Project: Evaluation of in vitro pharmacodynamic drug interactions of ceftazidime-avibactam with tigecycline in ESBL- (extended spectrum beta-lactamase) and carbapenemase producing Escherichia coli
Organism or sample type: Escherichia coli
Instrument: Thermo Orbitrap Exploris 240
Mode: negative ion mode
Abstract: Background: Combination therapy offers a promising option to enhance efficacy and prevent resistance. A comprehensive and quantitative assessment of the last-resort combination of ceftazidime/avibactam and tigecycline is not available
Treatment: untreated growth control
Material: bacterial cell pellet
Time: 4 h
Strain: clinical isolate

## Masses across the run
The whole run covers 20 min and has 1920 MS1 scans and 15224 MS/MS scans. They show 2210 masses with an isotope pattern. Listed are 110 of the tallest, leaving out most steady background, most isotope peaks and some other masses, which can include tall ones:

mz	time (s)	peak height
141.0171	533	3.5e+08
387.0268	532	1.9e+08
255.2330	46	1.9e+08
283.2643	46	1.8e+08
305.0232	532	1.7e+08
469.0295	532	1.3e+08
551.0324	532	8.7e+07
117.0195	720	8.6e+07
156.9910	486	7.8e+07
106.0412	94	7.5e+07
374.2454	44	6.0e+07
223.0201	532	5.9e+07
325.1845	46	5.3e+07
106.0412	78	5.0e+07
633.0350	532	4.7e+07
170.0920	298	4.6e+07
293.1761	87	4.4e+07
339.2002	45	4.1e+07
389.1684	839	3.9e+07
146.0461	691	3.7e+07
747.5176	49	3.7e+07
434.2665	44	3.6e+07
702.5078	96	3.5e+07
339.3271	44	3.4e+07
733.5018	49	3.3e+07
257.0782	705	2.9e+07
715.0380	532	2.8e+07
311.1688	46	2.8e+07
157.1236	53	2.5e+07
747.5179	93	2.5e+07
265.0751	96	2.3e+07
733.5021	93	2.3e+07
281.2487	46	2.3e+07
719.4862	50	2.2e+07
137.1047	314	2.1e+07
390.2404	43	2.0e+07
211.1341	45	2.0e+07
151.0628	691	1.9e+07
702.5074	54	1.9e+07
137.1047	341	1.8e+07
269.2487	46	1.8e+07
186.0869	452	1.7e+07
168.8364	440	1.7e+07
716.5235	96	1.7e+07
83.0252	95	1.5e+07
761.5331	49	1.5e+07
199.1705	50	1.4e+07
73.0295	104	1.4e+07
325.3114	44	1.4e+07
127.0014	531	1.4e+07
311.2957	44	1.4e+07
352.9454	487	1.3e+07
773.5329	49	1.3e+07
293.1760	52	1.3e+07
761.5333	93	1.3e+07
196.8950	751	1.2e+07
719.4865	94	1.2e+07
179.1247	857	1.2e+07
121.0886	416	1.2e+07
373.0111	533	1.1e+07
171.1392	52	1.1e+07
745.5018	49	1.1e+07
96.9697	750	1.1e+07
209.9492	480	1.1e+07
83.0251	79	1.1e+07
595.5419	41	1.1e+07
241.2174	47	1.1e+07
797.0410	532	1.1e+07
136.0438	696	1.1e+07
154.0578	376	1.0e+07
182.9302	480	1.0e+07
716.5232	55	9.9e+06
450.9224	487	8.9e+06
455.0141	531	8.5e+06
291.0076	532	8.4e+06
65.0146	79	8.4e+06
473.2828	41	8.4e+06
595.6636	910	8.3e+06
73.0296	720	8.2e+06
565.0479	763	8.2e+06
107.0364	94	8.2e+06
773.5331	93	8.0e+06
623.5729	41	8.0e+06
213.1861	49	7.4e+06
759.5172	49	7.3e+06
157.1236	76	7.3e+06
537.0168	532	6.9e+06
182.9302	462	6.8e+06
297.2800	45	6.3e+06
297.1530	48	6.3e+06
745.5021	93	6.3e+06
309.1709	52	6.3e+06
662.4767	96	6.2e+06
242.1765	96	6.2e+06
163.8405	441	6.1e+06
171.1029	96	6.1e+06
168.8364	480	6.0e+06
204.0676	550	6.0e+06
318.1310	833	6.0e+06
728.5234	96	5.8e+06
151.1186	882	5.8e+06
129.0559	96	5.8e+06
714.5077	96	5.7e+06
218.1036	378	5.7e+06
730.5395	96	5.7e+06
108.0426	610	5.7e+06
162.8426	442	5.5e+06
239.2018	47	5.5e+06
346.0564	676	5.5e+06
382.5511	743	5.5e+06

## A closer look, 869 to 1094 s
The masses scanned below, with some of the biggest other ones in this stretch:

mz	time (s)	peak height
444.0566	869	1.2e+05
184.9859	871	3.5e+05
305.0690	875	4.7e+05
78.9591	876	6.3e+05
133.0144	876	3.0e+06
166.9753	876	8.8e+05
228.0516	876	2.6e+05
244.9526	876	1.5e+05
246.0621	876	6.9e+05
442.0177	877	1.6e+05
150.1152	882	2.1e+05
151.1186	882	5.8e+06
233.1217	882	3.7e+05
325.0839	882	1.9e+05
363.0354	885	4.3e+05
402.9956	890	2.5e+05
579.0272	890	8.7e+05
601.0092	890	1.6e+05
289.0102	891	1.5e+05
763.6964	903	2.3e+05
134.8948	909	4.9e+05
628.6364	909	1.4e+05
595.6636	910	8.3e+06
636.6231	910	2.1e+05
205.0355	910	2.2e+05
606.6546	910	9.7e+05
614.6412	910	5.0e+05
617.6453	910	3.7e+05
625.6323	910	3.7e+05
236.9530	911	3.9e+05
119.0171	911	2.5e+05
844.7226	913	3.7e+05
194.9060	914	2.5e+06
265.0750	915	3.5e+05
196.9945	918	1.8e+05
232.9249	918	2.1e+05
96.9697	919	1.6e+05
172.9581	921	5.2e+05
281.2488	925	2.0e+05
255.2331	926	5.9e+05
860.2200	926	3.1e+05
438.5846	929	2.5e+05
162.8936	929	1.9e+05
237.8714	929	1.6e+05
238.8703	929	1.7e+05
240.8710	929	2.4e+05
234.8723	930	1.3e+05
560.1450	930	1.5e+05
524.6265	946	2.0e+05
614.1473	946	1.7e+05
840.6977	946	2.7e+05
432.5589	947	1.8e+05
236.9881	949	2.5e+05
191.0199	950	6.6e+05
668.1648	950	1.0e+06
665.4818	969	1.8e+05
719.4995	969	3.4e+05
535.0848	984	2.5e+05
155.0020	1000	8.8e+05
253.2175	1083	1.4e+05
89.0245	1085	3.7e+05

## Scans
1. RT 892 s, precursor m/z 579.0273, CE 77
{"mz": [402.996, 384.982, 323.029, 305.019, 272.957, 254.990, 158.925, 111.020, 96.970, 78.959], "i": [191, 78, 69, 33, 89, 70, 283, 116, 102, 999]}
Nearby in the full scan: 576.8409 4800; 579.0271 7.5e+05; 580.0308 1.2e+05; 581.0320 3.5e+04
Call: Level 2: Uridine 5'-diphosphoglucuronic acid | C15H22N2O18P2 | [M-H]- | O=C(O)C1OC(OP(=O)(O)OP(=O)(O)OCC2OC(n3ccc(O)nc3=O)C(O)C2O)C(O)C(O)C1O Stereochemistry is not determined. Class: Nucleosides, nucleotides, and analogues > Pyrimidine nucleotides.

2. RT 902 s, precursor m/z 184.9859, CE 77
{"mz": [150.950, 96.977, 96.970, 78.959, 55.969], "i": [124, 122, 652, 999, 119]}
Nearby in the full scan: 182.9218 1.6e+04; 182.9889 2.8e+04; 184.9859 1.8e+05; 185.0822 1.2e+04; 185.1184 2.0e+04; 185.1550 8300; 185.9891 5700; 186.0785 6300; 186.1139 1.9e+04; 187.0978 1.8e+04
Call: Ion C3H6O7P-, likely [M-H]- of C3H7O7P; structure open. (p = 0.95).
Candidates for C3H7O7P [M-H]-, with the chance of each:
  3-phosphoglyceric acid, O=C(O)C(O)COP(=O)(O)O, p=0.16
  2-phosphoglyceric acid, O=C(O)C(CO)OP(=O)(O)O, p=0.13
  none of these, p=0.71

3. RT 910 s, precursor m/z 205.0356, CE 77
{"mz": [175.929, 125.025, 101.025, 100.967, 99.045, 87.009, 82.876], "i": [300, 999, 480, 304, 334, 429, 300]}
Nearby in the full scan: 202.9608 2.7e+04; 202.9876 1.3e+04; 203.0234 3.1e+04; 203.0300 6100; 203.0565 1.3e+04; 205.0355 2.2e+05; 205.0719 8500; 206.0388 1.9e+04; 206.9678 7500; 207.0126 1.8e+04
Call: Peaks explained: 125.025 C6H5O3-, 101.025 C4H5O3-, 99.045 C5H7O2-, 87.009 C3H3O3-. Ion C7H9O7-, likely [M-H]- of C7H10O7; structure open. (p = 0.97). Likely class: Carboxylic acids and derivatives.
Candidates for C7H10O7 [M-H]-, with the chance of each:
  Homocitric acid, O=C(O)CCC(O)(CC(=O)O)C(=O)O, p=0.16
  2-methylcitrate, CC(C(=O)O)C(O)(CC(=O)O)C(=O)O, p=0.14
  3-(carboxymethyl)-3-hydroxypentanedioic acid, O=C(O)CC(O)(CC(=O)O)CC(=O)O, p=0.11
  2-methylisocitrate, CC(O)(C(=O)O)C(CC(=O)O)C(=O)O, p=0.06
  none of these, p=0.53

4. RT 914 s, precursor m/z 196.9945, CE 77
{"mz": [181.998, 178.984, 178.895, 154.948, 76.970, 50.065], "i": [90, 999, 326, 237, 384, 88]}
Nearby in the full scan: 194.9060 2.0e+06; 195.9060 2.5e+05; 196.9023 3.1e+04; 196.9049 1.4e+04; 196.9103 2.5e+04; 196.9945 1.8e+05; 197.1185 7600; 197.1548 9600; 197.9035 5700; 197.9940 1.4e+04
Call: Likely inorganic or metal-containing ion. (p = 0.80)

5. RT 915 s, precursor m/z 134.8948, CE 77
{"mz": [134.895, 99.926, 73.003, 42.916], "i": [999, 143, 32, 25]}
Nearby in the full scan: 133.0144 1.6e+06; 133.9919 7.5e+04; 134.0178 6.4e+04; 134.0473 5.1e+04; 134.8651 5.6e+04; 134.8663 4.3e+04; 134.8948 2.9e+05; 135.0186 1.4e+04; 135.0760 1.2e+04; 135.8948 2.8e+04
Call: Likely inorganic or metal-containing ion. This scan alone may not settle the call. (p = 0.78)

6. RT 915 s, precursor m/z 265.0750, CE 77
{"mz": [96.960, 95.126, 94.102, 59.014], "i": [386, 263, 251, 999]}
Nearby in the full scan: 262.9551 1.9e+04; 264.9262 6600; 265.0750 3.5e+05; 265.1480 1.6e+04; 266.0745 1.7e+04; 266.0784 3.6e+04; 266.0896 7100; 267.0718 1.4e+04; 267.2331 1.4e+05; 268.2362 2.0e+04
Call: Tentative composition C10H17O6S-. (p = 0.84)

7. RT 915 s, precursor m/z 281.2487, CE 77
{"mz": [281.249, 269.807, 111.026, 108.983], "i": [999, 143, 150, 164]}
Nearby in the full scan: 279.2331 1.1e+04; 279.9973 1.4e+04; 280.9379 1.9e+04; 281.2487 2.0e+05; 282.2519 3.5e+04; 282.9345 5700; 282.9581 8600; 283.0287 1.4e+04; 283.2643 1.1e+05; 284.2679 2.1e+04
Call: Tentative composition C18H33O2-.

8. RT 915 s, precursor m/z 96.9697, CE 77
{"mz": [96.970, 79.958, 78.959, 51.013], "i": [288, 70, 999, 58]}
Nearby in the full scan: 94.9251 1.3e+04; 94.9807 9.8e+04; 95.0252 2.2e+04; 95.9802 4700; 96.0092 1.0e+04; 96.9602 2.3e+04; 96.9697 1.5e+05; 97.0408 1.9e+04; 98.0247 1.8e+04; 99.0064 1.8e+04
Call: Mass differences fit H2O to 78.959. Tentative composition CH2ClO3-. This scan alone may not settle the call. (p = 0.86).
Candidates for CH3ClO3 [M-H]-, with the chance of each:
  chloromethanetriol, OC(O)(O)Cl, p=0.21
  none of these, p=0.79

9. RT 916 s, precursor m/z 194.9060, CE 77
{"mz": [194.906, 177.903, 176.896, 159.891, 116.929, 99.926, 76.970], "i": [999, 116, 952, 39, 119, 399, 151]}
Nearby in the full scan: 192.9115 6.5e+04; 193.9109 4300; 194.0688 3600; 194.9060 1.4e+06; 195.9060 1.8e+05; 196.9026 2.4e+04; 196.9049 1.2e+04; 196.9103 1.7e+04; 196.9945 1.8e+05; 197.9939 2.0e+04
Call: Likely inorganic or metal-containing ion. (p = 0.80)

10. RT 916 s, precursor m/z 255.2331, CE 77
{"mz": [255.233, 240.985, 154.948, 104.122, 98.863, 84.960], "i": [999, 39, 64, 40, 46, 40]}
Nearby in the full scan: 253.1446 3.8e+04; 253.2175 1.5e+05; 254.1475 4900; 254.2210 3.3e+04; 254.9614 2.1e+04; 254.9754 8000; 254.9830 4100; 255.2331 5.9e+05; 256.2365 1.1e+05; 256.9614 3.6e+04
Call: Tentative composition C16H31O2-.

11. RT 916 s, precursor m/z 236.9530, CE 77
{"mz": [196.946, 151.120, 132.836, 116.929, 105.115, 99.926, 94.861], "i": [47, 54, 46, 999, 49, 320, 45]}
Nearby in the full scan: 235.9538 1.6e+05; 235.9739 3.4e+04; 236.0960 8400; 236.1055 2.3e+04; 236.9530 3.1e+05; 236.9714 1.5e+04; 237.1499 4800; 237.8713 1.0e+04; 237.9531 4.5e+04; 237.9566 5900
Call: Likely inorganic or metal-containing ion. This scan alone may not settle the call. (p = 0.78)

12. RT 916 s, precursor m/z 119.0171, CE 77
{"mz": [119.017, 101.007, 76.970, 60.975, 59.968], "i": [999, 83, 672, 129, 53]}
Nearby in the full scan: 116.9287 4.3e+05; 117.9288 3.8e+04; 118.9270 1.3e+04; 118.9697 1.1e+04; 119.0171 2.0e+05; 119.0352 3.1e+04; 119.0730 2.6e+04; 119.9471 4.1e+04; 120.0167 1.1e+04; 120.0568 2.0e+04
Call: Mass differences fit H2O to 101.007, C3H6 to 76.970. Tentative composition C4H7O2S-. (p = 0.51) Likely class: Sulfonyls.

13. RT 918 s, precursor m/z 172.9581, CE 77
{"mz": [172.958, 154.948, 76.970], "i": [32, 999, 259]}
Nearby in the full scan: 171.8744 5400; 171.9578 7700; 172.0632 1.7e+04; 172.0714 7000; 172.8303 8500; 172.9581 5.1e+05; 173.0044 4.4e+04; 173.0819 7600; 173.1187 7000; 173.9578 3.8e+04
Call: Mass differences fit H2O to 154.948. Tentative composition C2H5O5S2-. This scan alone may not settle the call. (p = 0.86)

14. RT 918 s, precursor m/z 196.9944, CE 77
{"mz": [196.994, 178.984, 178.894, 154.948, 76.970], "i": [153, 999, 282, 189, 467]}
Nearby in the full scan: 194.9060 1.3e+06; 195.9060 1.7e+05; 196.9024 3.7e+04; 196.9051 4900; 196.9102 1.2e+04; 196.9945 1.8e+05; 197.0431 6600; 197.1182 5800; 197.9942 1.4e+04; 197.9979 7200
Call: Likely inorganic or metal-containing ion. (p = 0.80)

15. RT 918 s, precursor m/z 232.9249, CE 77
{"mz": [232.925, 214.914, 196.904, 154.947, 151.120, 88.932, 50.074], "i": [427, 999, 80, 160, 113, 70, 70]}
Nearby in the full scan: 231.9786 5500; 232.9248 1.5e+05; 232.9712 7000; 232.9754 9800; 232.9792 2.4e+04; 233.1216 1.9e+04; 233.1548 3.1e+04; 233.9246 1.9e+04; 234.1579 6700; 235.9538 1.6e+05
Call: Likely inorganic or metal-containing ion. (p = 0.80)

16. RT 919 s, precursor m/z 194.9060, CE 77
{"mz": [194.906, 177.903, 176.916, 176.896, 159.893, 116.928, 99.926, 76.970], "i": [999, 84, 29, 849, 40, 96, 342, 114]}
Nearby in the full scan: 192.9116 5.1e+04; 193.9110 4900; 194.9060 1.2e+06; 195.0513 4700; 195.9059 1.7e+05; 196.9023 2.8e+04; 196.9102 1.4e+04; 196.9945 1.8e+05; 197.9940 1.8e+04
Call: Likely inorganic or metal-containing ion. (p = 0.80)

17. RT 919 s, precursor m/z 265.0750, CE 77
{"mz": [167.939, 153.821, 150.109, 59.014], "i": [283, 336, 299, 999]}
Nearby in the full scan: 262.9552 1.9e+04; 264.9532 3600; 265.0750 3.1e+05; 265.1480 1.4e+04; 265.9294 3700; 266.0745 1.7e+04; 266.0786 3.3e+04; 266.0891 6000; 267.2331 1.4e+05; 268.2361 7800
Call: Ion formula C10H17O6S-; adduct and structure open. This scan alone may not settle the call. (p = 0.93)

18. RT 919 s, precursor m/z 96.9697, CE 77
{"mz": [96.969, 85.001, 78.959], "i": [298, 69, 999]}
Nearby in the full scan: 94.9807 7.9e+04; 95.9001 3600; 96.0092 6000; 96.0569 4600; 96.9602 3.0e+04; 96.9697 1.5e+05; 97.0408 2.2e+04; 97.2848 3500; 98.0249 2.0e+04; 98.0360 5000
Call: Mass differences fit H2O to 78.959. Tentative composition CH2ClO3-. This scan alone may not settle the call. (p = 0.87).
Candidates for CH3ClO3 [M-H]-, with the chance of each:
  chloromethanetriol, OC(O)(O)Cl, p=0.30
  chloro(trioxidanyl)methane, OOOCCl, p=0.04
  none of these, p=0.66

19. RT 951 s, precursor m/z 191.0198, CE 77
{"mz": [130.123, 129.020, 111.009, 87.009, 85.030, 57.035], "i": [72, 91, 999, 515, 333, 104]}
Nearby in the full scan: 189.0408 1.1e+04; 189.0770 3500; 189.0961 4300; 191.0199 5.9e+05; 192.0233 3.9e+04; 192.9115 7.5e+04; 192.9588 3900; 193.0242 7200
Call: Assigned ions: 129.020 C5H5O4-, 111.009 C5H3O3-, 87.009 C3H3O3-, 85.030 C4H5O2-, 57.035 C3H5O-. C6H8O7, seen as [M-H]-. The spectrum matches Citric acid, O=C(O)CC(O)(CC(=O)O)C(=O)O (MSI level 2). Compound class: Organic acids and derivatives > Carboxylic acids and derivatives.

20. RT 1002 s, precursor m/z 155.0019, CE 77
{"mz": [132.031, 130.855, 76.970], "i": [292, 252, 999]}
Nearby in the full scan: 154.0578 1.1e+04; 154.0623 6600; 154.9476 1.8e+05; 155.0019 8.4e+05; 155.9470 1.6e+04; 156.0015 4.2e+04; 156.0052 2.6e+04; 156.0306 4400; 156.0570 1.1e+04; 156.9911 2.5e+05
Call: Ion formula C3H7O5S-; adduct and structure open. (p = 0.90).
Candidates for C3H8O5S [M-H]-, with the chance of each:
  methyl 2,2-dihydroxyethanesulfonate, COS(=O)(=O)CC(O)O, p=0.14
  2-hydroxypropan-2-yl hydrogen sulfate, CC(C)(O)OS(=O)(=O)O, p=0.04
  none of these, p=0.82

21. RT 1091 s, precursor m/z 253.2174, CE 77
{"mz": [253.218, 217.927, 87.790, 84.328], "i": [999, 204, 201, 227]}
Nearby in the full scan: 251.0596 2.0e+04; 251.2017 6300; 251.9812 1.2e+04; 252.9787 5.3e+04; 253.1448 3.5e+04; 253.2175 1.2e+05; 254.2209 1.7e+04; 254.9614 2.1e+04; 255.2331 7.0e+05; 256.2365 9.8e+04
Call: Ion formula C16H29O2-; adduct and structure open. This scan alone may not settle the call.

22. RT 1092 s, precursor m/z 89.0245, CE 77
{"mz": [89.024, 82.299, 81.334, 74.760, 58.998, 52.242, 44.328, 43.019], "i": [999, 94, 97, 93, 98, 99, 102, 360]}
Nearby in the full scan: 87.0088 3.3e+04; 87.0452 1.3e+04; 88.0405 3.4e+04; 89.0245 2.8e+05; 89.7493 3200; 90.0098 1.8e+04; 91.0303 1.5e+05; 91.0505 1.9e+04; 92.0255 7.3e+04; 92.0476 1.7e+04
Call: Mass differences fit CH2O2 to 43.019. Ion formula C3H5O3-; adduct and structure open. This scan alone may not settle the call.

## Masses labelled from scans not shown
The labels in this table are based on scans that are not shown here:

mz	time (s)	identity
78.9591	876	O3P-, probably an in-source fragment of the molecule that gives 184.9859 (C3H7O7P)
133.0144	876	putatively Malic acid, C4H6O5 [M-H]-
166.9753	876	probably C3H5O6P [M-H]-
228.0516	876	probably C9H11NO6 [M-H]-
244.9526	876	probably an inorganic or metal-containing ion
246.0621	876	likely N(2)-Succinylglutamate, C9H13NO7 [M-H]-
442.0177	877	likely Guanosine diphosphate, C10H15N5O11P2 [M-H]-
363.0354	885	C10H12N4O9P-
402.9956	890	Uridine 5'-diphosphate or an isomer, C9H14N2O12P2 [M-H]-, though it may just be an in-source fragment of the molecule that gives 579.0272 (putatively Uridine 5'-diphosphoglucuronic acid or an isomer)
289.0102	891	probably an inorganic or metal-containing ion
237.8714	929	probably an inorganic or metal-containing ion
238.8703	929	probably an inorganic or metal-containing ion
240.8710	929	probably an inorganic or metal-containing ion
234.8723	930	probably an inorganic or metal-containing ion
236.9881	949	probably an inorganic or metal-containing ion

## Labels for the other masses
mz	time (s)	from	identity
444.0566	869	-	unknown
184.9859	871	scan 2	probably C3H7O7P [M-H]-
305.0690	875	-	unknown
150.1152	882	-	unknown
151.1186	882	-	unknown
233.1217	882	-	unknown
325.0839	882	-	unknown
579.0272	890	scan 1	putatively Uridine 5'-diphosphoglucuronic acid or an isomer, C15H22N2O18P2 [M-H]-
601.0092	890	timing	probably [M+Na-2H]- of the molecule that gives 579.0272 (putatively Uridine 5'-diphosphoglucuronic acid or an isomer)
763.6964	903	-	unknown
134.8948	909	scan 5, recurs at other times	probably an inorganic or metal-containing ion (perhaps background, or a peak's tail)
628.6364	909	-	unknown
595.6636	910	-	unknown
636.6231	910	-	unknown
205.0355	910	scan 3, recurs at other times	probably C7H10O7 [M-H]- (perhaps background, or a peak's tail)
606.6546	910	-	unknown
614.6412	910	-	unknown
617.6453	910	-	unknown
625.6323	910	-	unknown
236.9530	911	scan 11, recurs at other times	probably an inorganic or metal-containing ion (perhaps background, or a peak's tail)
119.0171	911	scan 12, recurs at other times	tentatively C4H7O2S- (perhaps background, or a peak's tail)
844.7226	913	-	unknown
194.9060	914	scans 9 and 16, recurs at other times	probably an inorganic or metal-containing ion (perhaps background, or a peak's tail)
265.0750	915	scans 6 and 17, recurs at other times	tentatively C10H17O6S- (perhaps background, or a peak's tail)
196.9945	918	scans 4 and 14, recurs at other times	probably an inorganic or metal-containing ion (perhaps background, or a peak's tail)
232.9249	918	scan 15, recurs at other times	probably an inorganic or metal-containing ion (perhaps background, or a peak's tail)
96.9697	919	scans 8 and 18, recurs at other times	tentatively CH2ClO3- (perhaps background, or a peak's tail)
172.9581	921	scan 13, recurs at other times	tentatively C2H5O5S2- (perhaps background, or a peak's tail)
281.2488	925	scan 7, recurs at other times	tentatively C18H33O2- (perhaps background, or a peak's tail)
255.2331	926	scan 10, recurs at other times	tentatively C16H31O2- (perhaps background, or a peak's tail)
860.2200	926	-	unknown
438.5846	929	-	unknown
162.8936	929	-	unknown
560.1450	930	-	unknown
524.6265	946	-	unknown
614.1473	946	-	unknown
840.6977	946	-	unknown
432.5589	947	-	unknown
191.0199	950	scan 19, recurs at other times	putatively Citric acid, C6H8O7 [M-H]- (perhaps background, or a peak's tail)
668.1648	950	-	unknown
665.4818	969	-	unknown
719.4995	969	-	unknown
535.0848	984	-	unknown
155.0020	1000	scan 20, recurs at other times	C3H7O5S- (perhaps background, or a peak's tail)
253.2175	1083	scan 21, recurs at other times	probably C16H29O2- (perhaps background, or a peak's tail)
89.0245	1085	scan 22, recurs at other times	probably C3H5O3- (perhaps background, or a peak's tail)

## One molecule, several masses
- At 871 s, 2 masses probably come from one molecule, C3H7O7P: 184.9859 [M-H]- and 78.9591 fragment.
- At 890 s, 2 masses probably come from one molecule, putatively Uridine 5'-diphosphoglucuronic acid or an isomer (C15H22N2O18P2): 579.0272 [M-H]- and 601.0092 [M+Na-2H]-.